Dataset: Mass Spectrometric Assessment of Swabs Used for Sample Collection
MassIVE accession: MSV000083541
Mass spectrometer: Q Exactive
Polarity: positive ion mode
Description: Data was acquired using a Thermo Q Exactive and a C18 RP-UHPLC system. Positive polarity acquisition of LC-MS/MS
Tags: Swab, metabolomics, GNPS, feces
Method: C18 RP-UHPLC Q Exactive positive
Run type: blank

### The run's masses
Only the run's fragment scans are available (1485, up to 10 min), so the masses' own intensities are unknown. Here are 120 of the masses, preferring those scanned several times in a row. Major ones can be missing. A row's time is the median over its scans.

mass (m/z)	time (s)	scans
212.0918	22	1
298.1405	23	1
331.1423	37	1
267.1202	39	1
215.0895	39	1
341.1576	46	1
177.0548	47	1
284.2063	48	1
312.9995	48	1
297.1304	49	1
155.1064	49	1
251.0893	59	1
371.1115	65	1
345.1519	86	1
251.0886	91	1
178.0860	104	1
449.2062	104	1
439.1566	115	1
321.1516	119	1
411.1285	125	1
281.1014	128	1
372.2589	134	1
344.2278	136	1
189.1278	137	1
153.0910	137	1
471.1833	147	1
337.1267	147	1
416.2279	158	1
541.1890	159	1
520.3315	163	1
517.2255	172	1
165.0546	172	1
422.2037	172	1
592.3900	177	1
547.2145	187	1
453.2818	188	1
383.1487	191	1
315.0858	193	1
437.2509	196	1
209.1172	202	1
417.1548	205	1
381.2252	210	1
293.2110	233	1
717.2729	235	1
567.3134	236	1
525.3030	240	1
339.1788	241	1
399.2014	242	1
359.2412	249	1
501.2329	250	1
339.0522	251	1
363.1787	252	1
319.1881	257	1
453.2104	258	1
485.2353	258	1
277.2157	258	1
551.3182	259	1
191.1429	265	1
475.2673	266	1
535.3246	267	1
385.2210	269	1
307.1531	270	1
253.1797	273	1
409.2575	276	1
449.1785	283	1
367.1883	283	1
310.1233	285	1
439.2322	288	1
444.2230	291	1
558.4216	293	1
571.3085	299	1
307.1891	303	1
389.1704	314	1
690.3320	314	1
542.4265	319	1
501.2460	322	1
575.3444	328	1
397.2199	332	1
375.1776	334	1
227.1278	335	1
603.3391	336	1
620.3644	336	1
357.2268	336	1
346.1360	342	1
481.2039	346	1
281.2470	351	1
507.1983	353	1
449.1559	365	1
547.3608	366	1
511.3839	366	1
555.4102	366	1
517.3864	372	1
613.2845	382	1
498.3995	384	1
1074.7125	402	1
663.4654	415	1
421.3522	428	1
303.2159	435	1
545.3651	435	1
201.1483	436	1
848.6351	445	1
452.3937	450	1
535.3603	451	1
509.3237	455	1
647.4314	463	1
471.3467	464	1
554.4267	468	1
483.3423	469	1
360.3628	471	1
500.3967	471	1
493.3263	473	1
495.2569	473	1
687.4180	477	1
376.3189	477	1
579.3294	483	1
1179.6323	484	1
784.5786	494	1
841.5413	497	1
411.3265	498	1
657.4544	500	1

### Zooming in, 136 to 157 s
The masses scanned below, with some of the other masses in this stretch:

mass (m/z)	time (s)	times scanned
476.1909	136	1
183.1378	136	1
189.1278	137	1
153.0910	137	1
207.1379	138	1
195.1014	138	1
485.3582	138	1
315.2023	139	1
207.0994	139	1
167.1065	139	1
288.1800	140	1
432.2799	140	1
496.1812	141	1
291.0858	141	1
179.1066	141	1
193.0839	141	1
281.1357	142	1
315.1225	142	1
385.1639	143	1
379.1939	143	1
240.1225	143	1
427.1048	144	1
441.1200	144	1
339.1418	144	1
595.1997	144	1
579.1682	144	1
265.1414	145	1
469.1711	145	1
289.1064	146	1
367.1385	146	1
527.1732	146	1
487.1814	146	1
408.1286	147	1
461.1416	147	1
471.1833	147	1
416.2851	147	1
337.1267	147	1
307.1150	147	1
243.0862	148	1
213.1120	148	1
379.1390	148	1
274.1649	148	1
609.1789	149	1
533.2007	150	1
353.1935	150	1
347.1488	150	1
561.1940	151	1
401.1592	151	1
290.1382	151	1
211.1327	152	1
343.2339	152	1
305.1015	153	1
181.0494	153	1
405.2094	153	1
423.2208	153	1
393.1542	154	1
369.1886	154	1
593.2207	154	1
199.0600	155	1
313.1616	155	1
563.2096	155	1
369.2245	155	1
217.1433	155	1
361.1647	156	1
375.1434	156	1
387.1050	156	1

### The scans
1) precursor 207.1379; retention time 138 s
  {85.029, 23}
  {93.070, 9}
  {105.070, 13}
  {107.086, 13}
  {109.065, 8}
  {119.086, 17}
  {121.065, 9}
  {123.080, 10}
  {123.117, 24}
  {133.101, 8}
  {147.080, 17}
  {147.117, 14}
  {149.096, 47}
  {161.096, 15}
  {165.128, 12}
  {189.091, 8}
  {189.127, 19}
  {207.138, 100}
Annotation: Ion formula C13H19O2+; adduct and structure open. Estimated probability 0.99.
Peaks:
- 85.029 = C4H5O2+
- 93.070 = C7H9+
- 105.070 = C8H9+
- 107.086 = C8H11+
- 109.065 = C7H9O+ (C6H10O lost)
- 119.086 = C9H11+ (C4H8O2 lost)
- 121.065 = C8H9O+ (C5H10O lost)
- 123.080 = C8H11O+ (C5H8O lost)
- 123.117 = C9H15+ (C4H4O2 lost)
- 133.101 = C10H13+ (C3H6O2 lost)
- 147.080 = C10H11O+ (C3H8O lost)
- 147.117 = C11H15+ (C2H4O2 lost)
- 149.096 = C10H13O+ (C3H6O lost)
- 161.096 = C11H13O+ (C2H6O lost)
- 165.128 = C11H17O+ (C2H2O lost)
- 189.127 = C13H17O+ (H2O lost)
- 207.138 = C13H19O2+ precursor

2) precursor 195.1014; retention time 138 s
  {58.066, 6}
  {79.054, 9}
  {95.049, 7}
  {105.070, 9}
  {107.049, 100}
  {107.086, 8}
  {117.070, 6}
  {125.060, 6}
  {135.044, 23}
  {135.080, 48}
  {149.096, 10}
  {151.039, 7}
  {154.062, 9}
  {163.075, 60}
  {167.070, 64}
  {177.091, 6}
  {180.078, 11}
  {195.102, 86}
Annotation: Ion formula C11H15O3+; adduct and structure open. Estimated probability 1.00.
Peaks:
- 79.054 = C6H7+
- 95.049 = C6H7O+
- 105.070 = C8H9+ (C3H6O3 lost)
- 107.049 = C7H7O+ (C4H8O2 lost)
- 107.086 = C8H11+ (C3H4O3 lost)
- 117.070 = C9H9+ (C2H6O3 lost)
- 125.060 = C7H9O2+ (C4H6O lost)
- 135.044 = C8H7O2+ (C3H8O lost)
- 135.080 = C9H11O+ (C2H4O2 lost)
- 149.096 = C10H13O+ (CH2O2 lost)
- 151.039 = C8H7O3+ (C3H8 lost)
- 163.075 = C10H11O2+ (CH4O lost)
- 167.070 = C9H11O3+ (C2H4 lost)
- 177.091 = C11H13O2+ (H2O lost)
- 180.078 = C10H12O3+•
- 195.102 = C11H15O3+ precursor

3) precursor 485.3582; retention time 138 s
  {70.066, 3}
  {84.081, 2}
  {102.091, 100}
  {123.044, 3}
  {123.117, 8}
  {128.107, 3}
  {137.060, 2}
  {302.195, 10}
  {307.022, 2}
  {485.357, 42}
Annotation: C26H49N2O6+; most likely C26H48N2O6 as [M+H]+. No structure assigned. Estimated probability 0.97.
Peaks:
- 102.091 = C5H12NO+
- 123.117 = C9H15+
- 302.195 = C15H28NO5+
- 485.357 = C26H49N2O6+ precursor
Ranked candidates for C26H48N2O6 [M+H]+:
- CC1(C)CC(OC(=O)CCC(=O)OC2CC(C)(C)N(CCO)C(C)(C)C2)CC(C)(C)N1CCO (0.56)
- CCON1C(C)(C)CC(OC(=O)CCC(=O)OC2CC(C)(C)N(OCC)C(C)(C)C2)CC1(C)C (0.04)
- not listed (0.40)

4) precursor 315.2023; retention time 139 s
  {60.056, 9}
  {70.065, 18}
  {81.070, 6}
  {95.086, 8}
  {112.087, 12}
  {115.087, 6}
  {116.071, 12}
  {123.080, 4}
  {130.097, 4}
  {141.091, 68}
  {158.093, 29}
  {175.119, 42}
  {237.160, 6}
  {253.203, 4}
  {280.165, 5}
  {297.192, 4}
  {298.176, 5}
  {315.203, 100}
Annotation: Level 3: related to the [M+H]+ ion of a known compound, CCCC=CC(=O)NC(CCCNC(=N)N)C(=O)O, with +C2H4O (+44.0262 Da). That gives C14H26N4O4 ([M+H]+). The link is tentative.
Peaks:
- 70.065 = C4H8N+
- 112.087 = C5H10N3+
- 115.087 = C5H11N2O+
- 116.071 = C5H10NO2+
- 123.080 = C8H11O+
- 130.097 = C5H12N3O+
- 141.091 = C8H13O2+
- 158.093 = C6H12N3O2+
- 175.119 = C6H15N4O2+
- 237.160 = C13H21N2O2+ (CH6N2O2 lost)
- 297.192 = C14H25N4O3+ (H2O lost)
- 298.176 = C14H24N3O4+ (NH3 lost)
- 315.203 = C14H27N4O4+ precursor

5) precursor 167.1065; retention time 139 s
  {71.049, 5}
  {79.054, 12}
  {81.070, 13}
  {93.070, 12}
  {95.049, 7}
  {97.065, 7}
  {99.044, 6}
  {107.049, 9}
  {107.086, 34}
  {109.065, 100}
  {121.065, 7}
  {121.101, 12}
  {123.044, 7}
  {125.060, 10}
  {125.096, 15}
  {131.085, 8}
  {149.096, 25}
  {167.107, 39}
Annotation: Ion formula C10H15O2+; adduct and structure open. Estimated probability 1.00.
Peaks:
- 71.049 = C4H7O+ (C6H8O lost)
- 79.054 = C6H7+ (C4H8O2 lost)
- 81.070 = C6H9+ (C4H6O2 lost)
- 93.070 = C7H9+ (C3H6O2 lost)
- 95.049 = C6H7O+ (C4H8O lost)
- 97.065 = C6H9O+ (C4H6O lost)
- 99.044 = C5H7O2+ (C5H8 lost)
- 107.049 = C7H7O+ (C3H8O lost)
- 107.086 = C8H11+ (C2H4O2 lost)
- 109.065 = C7H9O+ (C3H6O lost)
- 121.065 = C8H9O+ (C2H6O lost)
- 121.101 = C9H13+ (CH2O2 lost)
- 123.044 = C7H7O2+ (C3H8 lost)
- 125.060 = C7H9O2+ (C3H6 lost)
- 125.096 = C8H13O+ (C2H2O lost)
- 131.085 = C10H11+ (2 H2O lost)
- 149.096 = C10H13O+ (H2O lost)
- 167.107 = C10H15O2+ precursor

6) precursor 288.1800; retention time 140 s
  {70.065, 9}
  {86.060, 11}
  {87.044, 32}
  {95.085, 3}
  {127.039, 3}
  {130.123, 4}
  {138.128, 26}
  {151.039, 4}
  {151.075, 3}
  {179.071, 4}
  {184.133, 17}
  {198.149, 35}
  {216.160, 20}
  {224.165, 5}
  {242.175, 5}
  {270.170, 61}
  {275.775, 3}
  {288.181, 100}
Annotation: Ion formula C14H26NO5+; adduct and structure open. Estimated probability 0.98.
Peaks:
- 70.065 = C4H8N+
- 86.060 = C4H8NO+
- 87.044 = C4H7O2+
- 95.085 = C7H11+
- 127.039 = C6H7O3+
- 130.123 = C7H16NO+
- 138.128 = C9H16N+
- 151.039 = C8H7O3+
- 151.075 = C9H11O2+
- 184.133 = C10H18NO2+
- 198.149 = C11H20NO2+ (C3H6O3 lost)
- 216.160 = C11H22NO3+ (C3H4O2 lost)
- 224.165 = C13H22NO2+ (CH2O2 + H2O lost)
- 242.175 = C13H24NO3+ (CH2O2 lost)
- 270.170 = C14H24NO4+ (H2O lost)
- 288.181 = C14H26NO5+ precursor

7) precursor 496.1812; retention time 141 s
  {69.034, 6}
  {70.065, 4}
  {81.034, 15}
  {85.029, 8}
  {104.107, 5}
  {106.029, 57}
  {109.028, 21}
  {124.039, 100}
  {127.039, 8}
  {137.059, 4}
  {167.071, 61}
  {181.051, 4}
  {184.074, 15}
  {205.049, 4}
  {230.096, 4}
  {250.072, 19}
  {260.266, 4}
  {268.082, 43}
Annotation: Ion formula C23H30NO11+; adduct and structure open. Estimated probability 0.99.
Peaks:
- 69.034 = C4H5O+
- 81.034 = C5H5O+
- 85.029 = C4H5O2+
- 104.107 = C5H14NO+
- 106.029 = C6H4NO+
- 109.028 = C6H5O2+
- 124.039 = C6H6NO2+
- 127.039 = C6H7O3+
- 167.071 = C9H11O3+
- 230.096 = C17H12N+
- 250.072 = C12H12NO5+
- 268.082 = C12H14NO6+

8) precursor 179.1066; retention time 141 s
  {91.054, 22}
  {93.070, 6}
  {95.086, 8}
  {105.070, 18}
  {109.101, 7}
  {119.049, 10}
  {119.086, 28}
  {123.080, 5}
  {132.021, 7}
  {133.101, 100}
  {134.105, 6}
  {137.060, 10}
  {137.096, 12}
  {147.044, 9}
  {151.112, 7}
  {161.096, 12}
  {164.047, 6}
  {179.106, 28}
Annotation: C11H15O2+; most likely C11H14O2 as [M+H]+. No structure assigned. Estimated probability 0.75.
Peaks:
- 91.054 = C7H7+ (C4H8O2 lost)
- 93.070 = C7H9+ (C4H6O2 lost)
- 95.086 = C7H11+ (C4H4O2 lost)
- 105.070 = C8H9+ (C3H6O2 lost)
- 109.101 = C8H13+ (C3H2O2 lost)
- 119.049 = C8H7O+ (C3H8O lost)
- 119.086 = C9H11+ (C2H4O2 lost)
- 123.080 = C8H11O+ (C3H4O lost)
- 133.101 = C10H13+ (CH2O2 lost)
- 137.060 = C8H9O2+ (C3H6 lost)
- 137.096 = C9H13O+ (C2H2O lost)
- 151.112 = C10H15O+ (CO lost)
- 161.096 = C11H13O+ (H2O lost)
- 179.106 = C11H15O2+ precursor
Ranked candidates:
- Loliolide, CC1(C)CC(O)CC2(C)OC(=O)C=C12 as [M+H-H2O]+ (0.19)
- 4a,7-dimethyl-6,8a-dihydro-5H-chromen-2-one, CC1=CC2OC(=O)C=CC2(C)CC1 as [M+H]+ (0.04)
- not listed (0.77)

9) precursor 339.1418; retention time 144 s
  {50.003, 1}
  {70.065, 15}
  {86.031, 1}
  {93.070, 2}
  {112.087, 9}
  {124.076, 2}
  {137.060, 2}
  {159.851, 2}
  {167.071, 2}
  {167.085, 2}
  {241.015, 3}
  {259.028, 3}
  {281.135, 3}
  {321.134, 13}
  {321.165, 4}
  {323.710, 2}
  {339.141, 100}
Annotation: Fragments with one fitting formula: 167.071 C9H11O3+, 137.060 C8H9O2+, 124.076 C7H10NO+, 112.087 C5H10N3+, 93.070 C7H9+, 70.065 C4H8N+. Often a marker: 70.065 (proline immonium); isomers are possible.

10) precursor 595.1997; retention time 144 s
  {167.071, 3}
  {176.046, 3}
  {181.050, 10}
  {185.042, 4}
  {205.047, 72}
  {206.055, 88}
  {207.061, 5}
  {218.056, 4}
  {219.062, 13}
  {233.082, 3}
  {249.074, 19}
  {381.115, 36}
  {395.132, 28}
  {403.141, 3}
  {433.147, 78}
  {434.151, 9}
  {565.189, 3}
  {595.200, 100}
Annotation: C26H36NaO14+; most likely C26H36O14 as [M+Na]+. No structure assigned. Estimated probability 0.98. Class: Lignan glycosides.
Peaks:
- 181.050 = C9H9O4+
- 185.042 = C6H10NaO5+
- 205.047 = C9H10NaO4+
- 206.055 = C9H11NaO4+•
- 219.062 = C10H12NaO4+
- 249.074 = C11H14NaO5+
- 381.115 = C16H22NaO9+
- 395.132 = C17H24NaO9+
- 433.147 = C20H26NaO9+
- 595.200 = C26H36NaO14+ precursor
Ranked candidates for C26H36O14 [M+Na]+:
- COc1cc(CO)cc(OC)c1OC(CO)C(O)c1cc(OC)c(OC2OC(CO)C(O)C(O)C2O)c(OC)c1 (in silico) (0.20)
- not listed (0.80)

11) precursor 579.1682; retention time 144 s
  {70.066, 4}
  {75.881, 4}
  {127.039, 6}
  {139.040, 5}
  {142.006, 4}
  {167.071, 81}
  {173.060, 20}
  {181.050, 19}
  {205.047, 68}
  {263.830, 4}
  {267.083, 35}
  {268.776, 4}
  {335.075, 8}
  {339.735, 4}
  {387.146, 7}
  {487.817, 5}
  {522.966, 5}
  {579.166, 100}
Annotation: C25H32NaO14+; most likely C25H32O14 as [M+Na]+. No structure assigned. Estimated probability 0.89.
Peaks:
- 127.039 = C6H7O3+
- 139.040 = C7H7O3+
- 167.071 = C9H11O3+
- 173.060 = C11H9O2+
- 181.050 = C9H9O4+
- 205.047 = C9H10NaO4+
- 267.083 = C11H16NaO6+
- 335.075 = C14H16NaO8+
- 387.146 = C21H23O7+
- 579.166 = C25H32NaO14+ precursor

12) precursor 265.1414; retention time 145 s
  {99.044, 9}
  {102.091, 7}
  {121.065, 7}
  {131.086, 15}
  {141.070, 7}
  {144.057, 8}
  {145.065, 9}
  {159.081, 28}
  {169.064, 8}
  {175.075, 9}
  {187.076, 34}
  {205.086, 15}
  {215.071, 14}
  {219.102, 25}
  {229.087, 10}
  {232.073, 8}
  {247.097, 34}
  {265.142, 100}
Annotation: Tentative composition C13H22NaO4+. This ion alone may not settle the call.

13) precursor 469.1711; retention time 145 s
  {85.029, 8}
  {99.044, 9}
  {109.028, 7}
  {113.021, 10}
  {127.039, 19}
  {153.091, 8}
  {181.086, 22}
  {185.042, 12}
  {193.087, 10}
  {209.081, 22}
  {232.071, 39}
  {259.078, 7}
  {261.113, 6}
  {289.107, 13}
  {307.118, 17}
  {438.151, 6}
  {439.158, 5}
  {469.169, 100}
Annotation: Tentative composition C22H29O11+. This ion alone may not settle the call. Estimated probability 0.71.
Peaks:
- 85.029 = C4H5O2+
- 99.044 = C5H7O2+
- 109.028 = C6H5O2+
- 127.039 = C6H7O3+
- 153.091 = C9H13O2+
- 181.086 = C10H13O3+
- 193.087 = C11H13O3+
- 209.081 = C11H13O4+
- 261.113 = C15H17O4+
- 289.107 = C16H17O5+
- 307.118 = C16H19O6+
- 438.151 = C21H26O10+•
- 469.169 = C22H29O11+ precursor

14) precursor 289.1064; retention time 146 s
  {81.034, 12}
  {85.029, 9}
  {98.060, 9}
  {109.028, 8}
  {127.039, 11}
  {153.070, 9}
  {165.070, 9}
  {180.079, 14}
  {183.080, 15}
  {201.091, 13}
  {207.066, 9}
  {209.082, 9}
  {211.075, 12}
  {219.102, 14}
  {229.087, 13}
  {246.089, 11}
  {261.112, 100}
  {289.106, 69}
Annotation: Tentative composition C16H17O5+. Estimated probability 0.63.
Peaks:
- 81.034 = C5H5O+
- 85.029 = C4H5O2+
- 109.028 = C6H5O2+
- 127.039 = C6H7O3+
- 153.070 = C12H9+
- 165.070 = C13H9+
- 180.079 = C10H12O3+•
- 183.080 = C13H11O+
- 201.091 = C13H13O2+ (C3H4O3 lost)
- 207.066 = C11H11O4+ (C5H6O lost)
- 209.082 = C11H13O4+ (C5H4O lost)
- 211.075 = C14H11O2+ (C2H6O3 lost)
- 219.102 = C13H15O3+ (C3H2O2 lost)
- 246.089 = C14H14O4+•
- 261.112 = C15H17O4+ (CO lost)
- 289.106 = C16H17O5+ precursor

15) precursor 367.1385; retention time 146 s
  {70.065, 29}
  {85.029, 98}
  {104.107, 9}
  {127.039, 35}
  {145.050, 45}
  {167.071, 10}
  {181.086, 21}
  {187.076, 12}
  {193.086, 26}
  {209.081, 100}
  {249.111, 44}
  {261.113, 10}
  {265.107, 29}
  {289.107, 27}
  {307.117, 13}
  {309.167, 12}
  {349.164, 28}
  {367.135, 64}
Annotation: Ion C18H23O8+; neutral C18H22O8, RDBE 8; structure open.
Peaks:
- 85.029 = C4H5O2+
- 127.039 = C6H7O3+
- 145.050 = C6H9O4+
- 167.071 = C9H11O3+
- 181.086 = C10H13O3+
- 187.076 = C12H11O2+
- 193.086 = C11H13O3+
- 209.081 = C11H13O4+
- 249.111 = C14H17O4+
- 261.113 = C15H17O4+
- 265.107 = C14H17O5+
- 289.107 = C16H17O5+ (C2H6O3 lost)
- 307.117 = C16H19O6+ (C2H4O2 lost)
- 367.135 = C18H23O8+ precursor

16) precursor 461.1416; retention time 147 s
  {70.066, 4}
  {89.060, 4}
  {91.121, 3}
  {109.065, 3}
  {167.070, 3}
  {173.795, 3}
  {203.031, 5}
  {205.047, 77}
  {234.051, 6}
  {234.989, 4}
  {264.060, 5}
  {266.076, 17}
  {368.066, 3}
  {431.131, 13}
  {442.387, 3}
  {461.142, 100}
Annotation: C21H26NaO10+; most likely C21H26O10 as [M+Na]+. No structure assigned. Estimated probability 0.84.
Peaks:
- 89.060 = C4H9O2+
- 109.065 = C7H9O+
- 203.031 = C9H8NaO4+
- 205.047 = C9H10NaO4+
- 266.076 = C11H15NaO6+•
- 431.131 = C20H24NaO9+ (CH2O lost)
- 461.142 = C21H26NaO10+ precursor
Ranked candidates for C21H26O10 [M+Na]+:
- COc1cc(C(=O)C(CO)Oc2c(OC)cc(C(O)C(O)CO)cc2OC)ccc1O (in silico) (0.23)
- not listed (0.77)

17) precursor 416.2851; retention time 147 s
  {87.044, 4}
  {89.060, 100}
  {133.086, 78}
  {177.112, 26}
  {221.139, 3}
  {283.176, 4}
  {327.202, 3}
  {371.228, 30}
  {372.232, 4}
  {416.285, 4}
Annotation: C18H42NO9+; most likely C18H38O9 as [M+NH4]+. No structure assigned. Estimated probability 0.84.
Peaks:
- 89.060 = C4H9O2+
- 133.086 = C6H13O3+
- 177.112 = C8H17O4+
- 371.228 = C16H35O9+ (C2H7N lost)
- 416.285 = C18H42NO9+ precursor
Ranked candidates for C18H38O9 [M+NH4]+:
- 3,6,9,12,15,18,21,24-octaoxahexacosan-1-ol, CCOCCOCCOCCOCCOCCOCCOCCOCCO (0.41)
- not listed (0.59)

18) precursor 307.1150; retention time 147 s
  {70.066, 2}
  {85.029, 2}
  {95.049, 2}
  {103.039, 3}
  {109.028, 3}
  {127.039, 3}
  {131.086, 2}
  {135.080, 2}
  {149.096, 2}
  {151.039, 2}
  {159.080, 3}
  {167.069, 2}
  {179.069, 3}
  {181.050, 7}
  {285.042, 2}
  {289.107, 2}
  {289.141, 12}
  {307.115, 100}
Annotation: Fragments with one fitting formula: 149.096 C10H13O+, 131.086 C10H11+, 127.039 C6H7O3+, 109.028 C6H5O2+, 103.039 C4H7O3+, 95.049 C6H7O+, 85.029 C4H5O2+, 70.066 C4H8N+. Often a marker: 70.066 (proline immonium); isomers are possible.

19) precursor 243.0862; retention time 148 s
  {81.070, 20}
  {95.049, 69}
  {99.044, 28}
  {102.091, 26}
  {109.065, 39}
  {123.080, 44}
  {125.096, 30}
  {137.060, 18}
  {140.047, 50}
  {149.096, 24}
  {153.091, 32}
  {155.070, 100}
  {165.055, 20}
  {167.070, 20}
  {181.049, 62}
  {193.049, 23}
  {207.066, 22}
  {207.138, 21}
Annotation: [M+H]+ of C11H14O6; best candidate, uncertain: 2,3-dihydroxy-1-(4-hydroxy-3,5-dimethoxyphenyl)propan-1-one, COc1cc(C(=O)C(O)CO)cc(OC)c1O. Estimated probability 0.56.
Peaks:
- 81.070 = C6H9+
- 95.049 = C6H7O+
- 99.044 = C5H7O2+
- 109.065 = C7H9O+
- 123.080 = C8H11O+
- 125.096 = C8H13O+
- 137.060 = C8H9O2+
- 140.047 = C7H8O3+•
- 153.091 = C9H13O2+ (C2H2O4 lost)
- 155.070 = C8H11O3+ (C3H4O3 lost)
- 165.055 = C9H9O3+ (C2H6O3 lost)
- 167.070 = C9H11O3+ (C2H4O3 lost)
- 181.049 = C9H9O4+ (C2H6O2 lost)
- 193.049 = C10H9O4+
- 207.066 = C11H11O4+ (2 H2O lost)
Ranked candidates for C11H14O6 [M+H]+:
- 2,3-dihydroxy-1-(4-hydroxy-3,5-dimethoxyphenyl)propan-1-one, COc1cc(C(=O)C(O)CO)cc(OC)c1O (0.56)
- methyl 2-hydroxy-2-(4-hydroxy-3,5-dimethoxyphenyl)acetate, COC(=O)C(O)c1cc(OC)c(O)c(OC)c1 (0.03)
- not listed (0.41)

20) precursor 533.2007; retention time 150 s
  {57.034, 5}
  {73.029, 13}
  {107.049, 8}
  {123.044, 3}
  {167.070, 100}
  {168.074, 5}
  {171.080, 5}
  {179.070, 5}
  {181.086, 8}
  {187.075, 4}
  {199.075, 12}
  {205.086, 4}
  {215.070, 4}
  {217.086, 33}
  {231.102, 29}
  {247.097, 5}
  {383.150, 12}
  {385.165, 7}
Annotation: Ion formula C27H33O11+; adduct and structure open. Estimated probability 0.99.
Peaks:
- 57.034 = C3H5O+
- 73.029 = C3H5O2+
- 107.049 = C7H7O+
- 167.070 = C9H11O3+
- 171.080 = C12H11O+
- 179.070 = C10H11O3+
- 181.086 = C10H13O3+
- 187.075 = C12H11O2+
- 199.075 = C13H11O2+
- 217.086 = C13H13O3+
- 231.102 = C14H15O3+
- 247.097 = C14H15O4+
- 383.150 = C22H23O6+
- 385.165 = C22H25O6+

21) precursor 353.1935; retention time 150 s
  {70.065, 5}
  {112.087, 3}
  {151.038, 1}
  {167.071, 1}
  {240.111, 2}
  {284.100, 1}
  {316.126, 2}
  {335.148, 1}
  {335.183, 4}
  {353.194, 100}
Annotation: Formula candidates: C15H25N6O4+, score 0.47. Mass differences fit H2O to 335.183. Fragments with one fitting formula: 112.087 C5H10N3+, 70.065 C4H8N+. Often a marker: 70.065 (proline immonium); isomers are possible.

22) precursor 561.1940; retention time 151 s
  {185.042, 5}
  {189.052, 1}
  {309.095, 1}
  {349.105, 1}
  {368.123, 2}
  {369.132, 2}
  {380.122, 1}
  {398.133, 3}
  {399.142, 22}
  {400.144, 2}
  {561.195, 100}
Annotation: C26H34NaO12+; most likely C26H34O12 as [M+Na]+. No structure assigned. Estimated probability 0.98.
Peaks:
- 185.042 = C6H10NaO5+
- 189.052 = C9H10NaO3+
- 398.133 = C20H23NaO7+•
- 399.142 = C20H24NaO7+
- 561.195 = C26H34NaO12+ precursor

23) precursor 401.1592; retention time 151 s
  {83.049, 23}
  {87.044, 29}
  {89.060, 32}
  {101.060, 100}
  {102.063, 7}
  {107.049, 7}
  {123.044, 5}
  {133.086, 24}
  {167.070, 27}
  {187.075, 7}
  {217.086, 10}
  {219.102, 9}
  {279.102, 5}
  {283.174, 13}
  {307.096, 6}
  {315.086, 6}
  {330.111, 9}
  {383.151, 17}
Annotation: Ion formula C22H25O7+; adduct and structure open. Estimated probability 0.98.
Peaks:
- 83.049 = C5H7O+
- 87.044 = C4H7O2+
- 89.060 = C4H9O2+
- 101.060 = C5H9O2+
- 107.049 = C7H7O+
- 123.044 = C7H7O2+
- 133.086 = C6H13O3+
- 167.070 = C9H11O3+
- 187.075 = C12H11O2+
- 217.086 = C13H13O3+
- 219.102 = C13H15O3+
- 279.102 = C18H15O3+
- 307.096 = C19H15O4+
- 315.086 = C17H15O6+ (C5H10O lost)
- 383.151 = C22H23O6+ (H2O lost)

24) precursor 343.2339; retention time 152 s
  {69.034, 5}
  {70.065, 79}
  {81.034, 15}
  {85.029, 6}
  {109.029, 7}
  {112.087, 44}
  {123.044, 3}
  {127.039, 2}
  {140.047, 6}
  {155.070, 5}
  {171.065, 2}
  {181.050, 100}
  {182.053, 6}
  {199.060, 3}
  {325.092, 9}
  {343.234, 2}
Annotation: Fragments with one fitting formula: 112.087 C5H10N3+, 109.029 C6H5O2+, 85.029 C4H5O2+, 81.034 C5H5O+, 70.065 C4H8N+, 69.034 C4H5O+. Often a marker: 70.065 (proline immonium); isomers are possible.

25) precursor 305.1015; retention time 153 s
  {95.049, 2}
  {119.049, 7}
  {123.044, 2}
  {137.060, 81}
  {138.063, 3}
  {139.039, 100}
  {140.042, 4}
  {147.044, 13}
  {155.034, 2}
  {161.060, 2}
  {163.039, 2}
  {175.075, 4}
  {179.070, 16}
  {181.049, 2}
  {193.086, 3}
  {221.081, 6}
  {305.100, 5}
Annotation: [M+H]+ of C16H16O6; best candidate, uncertain: Symplocosidin, COc1cc(C2Oc3cc(O)cc(O)c3CC2O)ccc1O. Estimated probability 0.58.
Peaks:
- 119.049 = C8H7O+
- 137.060 = C8H9O2+
- 139.039 = C7H7O3+
- 147.044 = C9H7O2+
- 179.070 = C10H11O3+
- 221.081 = C12H13O4+ (C4H4O2 lost)
- 305.100 = C16H17O6+ precursor
Ranked candidates for C16H16O6 [M+H]+:
- Symplocosidin, COc1cc(C2Oc3cc(O)cc(O)c3CC2O)ccc1O (0.58)
- 4'-O-Methylcatechin, COc1ccc(C2Oc3cc(O)cc(O)c3CC2O)cc1O (0.10)
- not listed (0.32)

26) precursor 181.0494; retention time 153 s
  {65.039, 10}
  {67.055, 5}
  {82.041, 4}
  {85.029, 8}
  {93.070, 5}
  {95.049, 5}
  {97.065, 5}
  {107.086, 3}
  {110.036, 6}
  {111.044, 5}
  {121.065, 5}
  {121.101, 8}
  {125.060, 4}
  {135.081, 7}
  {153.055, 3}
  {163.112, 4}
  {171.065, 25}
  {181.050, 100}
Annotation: Ion formula C9H9O4+; adduct and structure open. Possibly formed in the source. Estimated probability 1.00.
Peaks:
- 65.039 = C5H5+
- 67.055 = C5H7+
- 85.029 = C4H5O2+ (C5H4O2 lost)
- 93.070 = C7H9+ (C2O4 lost)
- 95.049 = C6H7O+ (C3H2O3 lost)
- 97.065 = C6H9O+ (C3O3 lost)
- 110.036 = C6H6O2+•
- 111.044 = C6H7O2+ (C3H2O2 lost)
- 125.060 = C7H9O2+ (C2O2 lost)
- 153.055 = C8H9O3+ (CO lost)
- 181.050 = C9H9O4+ precursor

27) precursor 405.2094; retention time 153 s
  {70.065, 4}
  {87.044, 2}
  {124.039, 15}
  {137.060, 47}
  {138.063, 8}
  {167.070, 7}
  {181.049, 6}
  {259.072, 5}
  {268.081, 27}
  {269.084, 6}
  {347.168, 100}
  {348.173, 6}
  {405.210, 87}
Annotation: C17H34NaO9+; most likely C17H34O9 as [M+Na]+. No structure assigned. This ion alone may not settle the call. Estimated probability 0.78.
Peaks:
- 137.060 = C8H9O2+
- 167.070 = C9H11O3+
- 181.049 = C9H9O4+
- 347.168 = C14H28NaO8+ (C3H6O lost)
- 405.210 = C17H34NaO9+ precursor

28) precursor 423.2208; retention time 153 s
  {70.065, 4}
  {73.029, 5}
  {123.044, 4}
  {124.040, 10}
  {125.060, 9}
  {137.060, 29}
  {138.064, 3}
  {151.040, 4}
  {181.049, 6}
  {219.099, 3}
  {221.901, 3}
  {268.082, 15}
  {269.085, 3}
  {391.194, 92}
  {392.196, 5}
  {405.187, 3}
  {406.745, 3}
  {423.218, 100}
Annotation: Tentative composition C17H36NaO10+. This ion alone may not settle the call. Estimated probability 0.52.
Peaks:
- 73.029 = C3H5O2+
- 123.044 = C7H7O2+
- 125.060 = C7H9O2+
- 137.060 = C8H9O2+
- 151.040 = C8H7O3+
- 181.049 = C9H9O4+
- 391.194 = C16H32NaO9+ (CH4O lost)
- 423.218 = C17H36NaO10+ precursor

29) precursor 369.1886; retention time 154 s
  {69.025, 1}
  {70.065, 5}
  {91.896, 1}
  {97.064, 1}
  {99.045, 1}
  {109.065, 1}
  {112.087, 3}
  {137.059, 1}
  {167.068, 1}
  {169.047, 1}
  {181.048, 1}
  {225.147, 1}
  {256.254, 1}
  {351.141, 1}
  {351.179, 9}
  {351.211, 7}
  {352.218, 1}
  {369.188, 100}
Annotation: Mass differences fit H2O to 351.179. Fragments with one fitting formula: 109.065 C7H9O+, 99.045 C5H7O2+, 70.065 C4H8N+. Often a marker: 70.065 (proline immonium); isomers are possible.

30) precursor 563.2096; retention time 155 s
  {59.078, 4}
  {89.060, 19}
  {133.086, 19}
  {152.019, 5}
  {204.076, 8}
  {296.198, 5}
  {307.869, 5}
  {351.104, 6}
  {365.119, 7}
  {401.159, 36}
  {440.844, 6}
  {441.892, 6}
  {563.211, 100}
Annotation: Tentative composition C26H36NaO12+. Estimated probability 0.81.
Peaks:
- 89.060 = C4H9O2+
- 133.086 = C6H13O3+
- 204.076 = C10H13NaO3+•
- 296.198 = C17H28O4+•
- 351.104 = C15H20NaO8+
- 563.211 = C26H36NaO12+ precursor

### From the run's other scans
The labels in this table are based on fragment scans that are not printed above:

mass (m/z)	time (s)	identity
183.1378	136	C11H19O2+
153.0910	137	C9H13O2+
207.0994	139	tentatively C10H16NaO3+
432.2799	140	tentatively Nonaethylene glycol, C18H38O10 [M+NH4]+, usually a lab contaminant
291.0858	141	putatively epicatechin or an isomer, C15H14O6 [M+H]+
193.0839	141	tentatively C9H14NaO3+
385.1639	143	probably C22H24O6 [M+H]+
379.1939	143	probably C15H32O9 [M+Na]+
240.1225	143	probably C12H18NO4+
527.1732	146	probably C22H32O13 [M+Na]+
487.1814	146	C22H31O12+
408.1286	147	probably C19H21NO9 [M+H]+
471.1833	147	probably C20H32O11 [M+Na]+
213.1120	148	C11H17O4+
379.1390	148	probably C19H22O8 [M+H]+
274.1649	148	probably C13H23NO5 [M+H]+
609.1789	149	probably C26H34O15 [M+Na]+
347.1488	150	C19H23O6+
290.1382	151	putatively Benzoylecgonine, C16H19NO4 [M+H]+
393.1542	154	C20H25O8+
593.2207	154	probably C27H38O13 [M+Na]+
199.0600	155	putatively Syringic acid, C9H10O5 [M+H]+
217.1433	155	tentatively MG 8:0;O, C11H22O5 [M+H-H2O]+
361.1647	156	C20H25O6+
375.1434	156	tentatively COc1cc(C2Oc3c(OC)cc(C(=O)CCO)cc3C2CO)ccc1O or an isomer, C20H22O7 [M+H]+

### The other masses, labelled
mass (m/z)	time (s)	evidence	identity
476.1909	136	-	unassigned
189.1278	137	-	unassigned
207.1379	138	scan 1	C13H19O2+
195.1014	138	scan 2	C11H15O3+
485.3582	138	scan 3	probably C26H48N2O6 [M+H]+
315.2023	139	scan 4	probably C14H26N4O4 [M+H]+
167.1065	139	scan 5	C10H15O2+
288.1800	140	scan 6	C14H26NO5+
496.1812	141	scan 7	C23H30NO11+
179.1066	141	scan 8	probably C11H14O2 [M+H]+
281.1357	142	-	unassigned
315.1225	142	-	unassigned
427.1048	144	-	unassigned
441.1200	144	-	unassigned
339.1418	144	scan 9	unassigned
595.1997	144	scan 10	probably C26H36O14 [M+Na]+
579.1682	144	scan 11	probably C25H32O14 [M+Na]+
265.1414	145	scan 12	tentatively C13H22NaO4+
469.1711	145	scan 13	tentatively C22H29O11+
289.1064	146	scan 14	tentatively C16H17O5+
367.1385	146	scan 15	C18H23O8+
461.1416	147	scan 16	probably C21H26O10 [M+Na]+
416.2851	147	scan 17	probably C18H38O9 [M+NH4]+, in a PEG-type series, so probably a contaminant
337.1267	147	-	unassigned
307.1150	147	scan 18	unassigned
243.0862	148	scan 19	tentatively 2,3-dihydroxy-1-(4-hydroxy-3,5-dimethoxyphenyl)propan-1-one, C11H14O6 [M+H]+
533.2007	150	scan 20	C27H33O11+
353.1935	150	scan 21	unassigned
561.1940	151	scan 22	probably C26H34O12 [M+Na]+
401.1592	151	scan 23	C22H25O7+
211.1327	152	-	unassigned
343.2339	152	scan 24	unassigned
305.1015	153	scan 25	tentatively Symplocosidin, C16H16O6 [M+H]+
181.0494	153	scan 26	C9H9O4+
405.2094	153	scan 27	probably C17H34O9 [M+Na]+
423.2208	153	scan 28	tentatively C17H36NaO10+
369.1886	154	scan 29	unassigned
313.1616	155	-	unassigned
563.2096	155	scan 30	tentatively C26H36NaO12+
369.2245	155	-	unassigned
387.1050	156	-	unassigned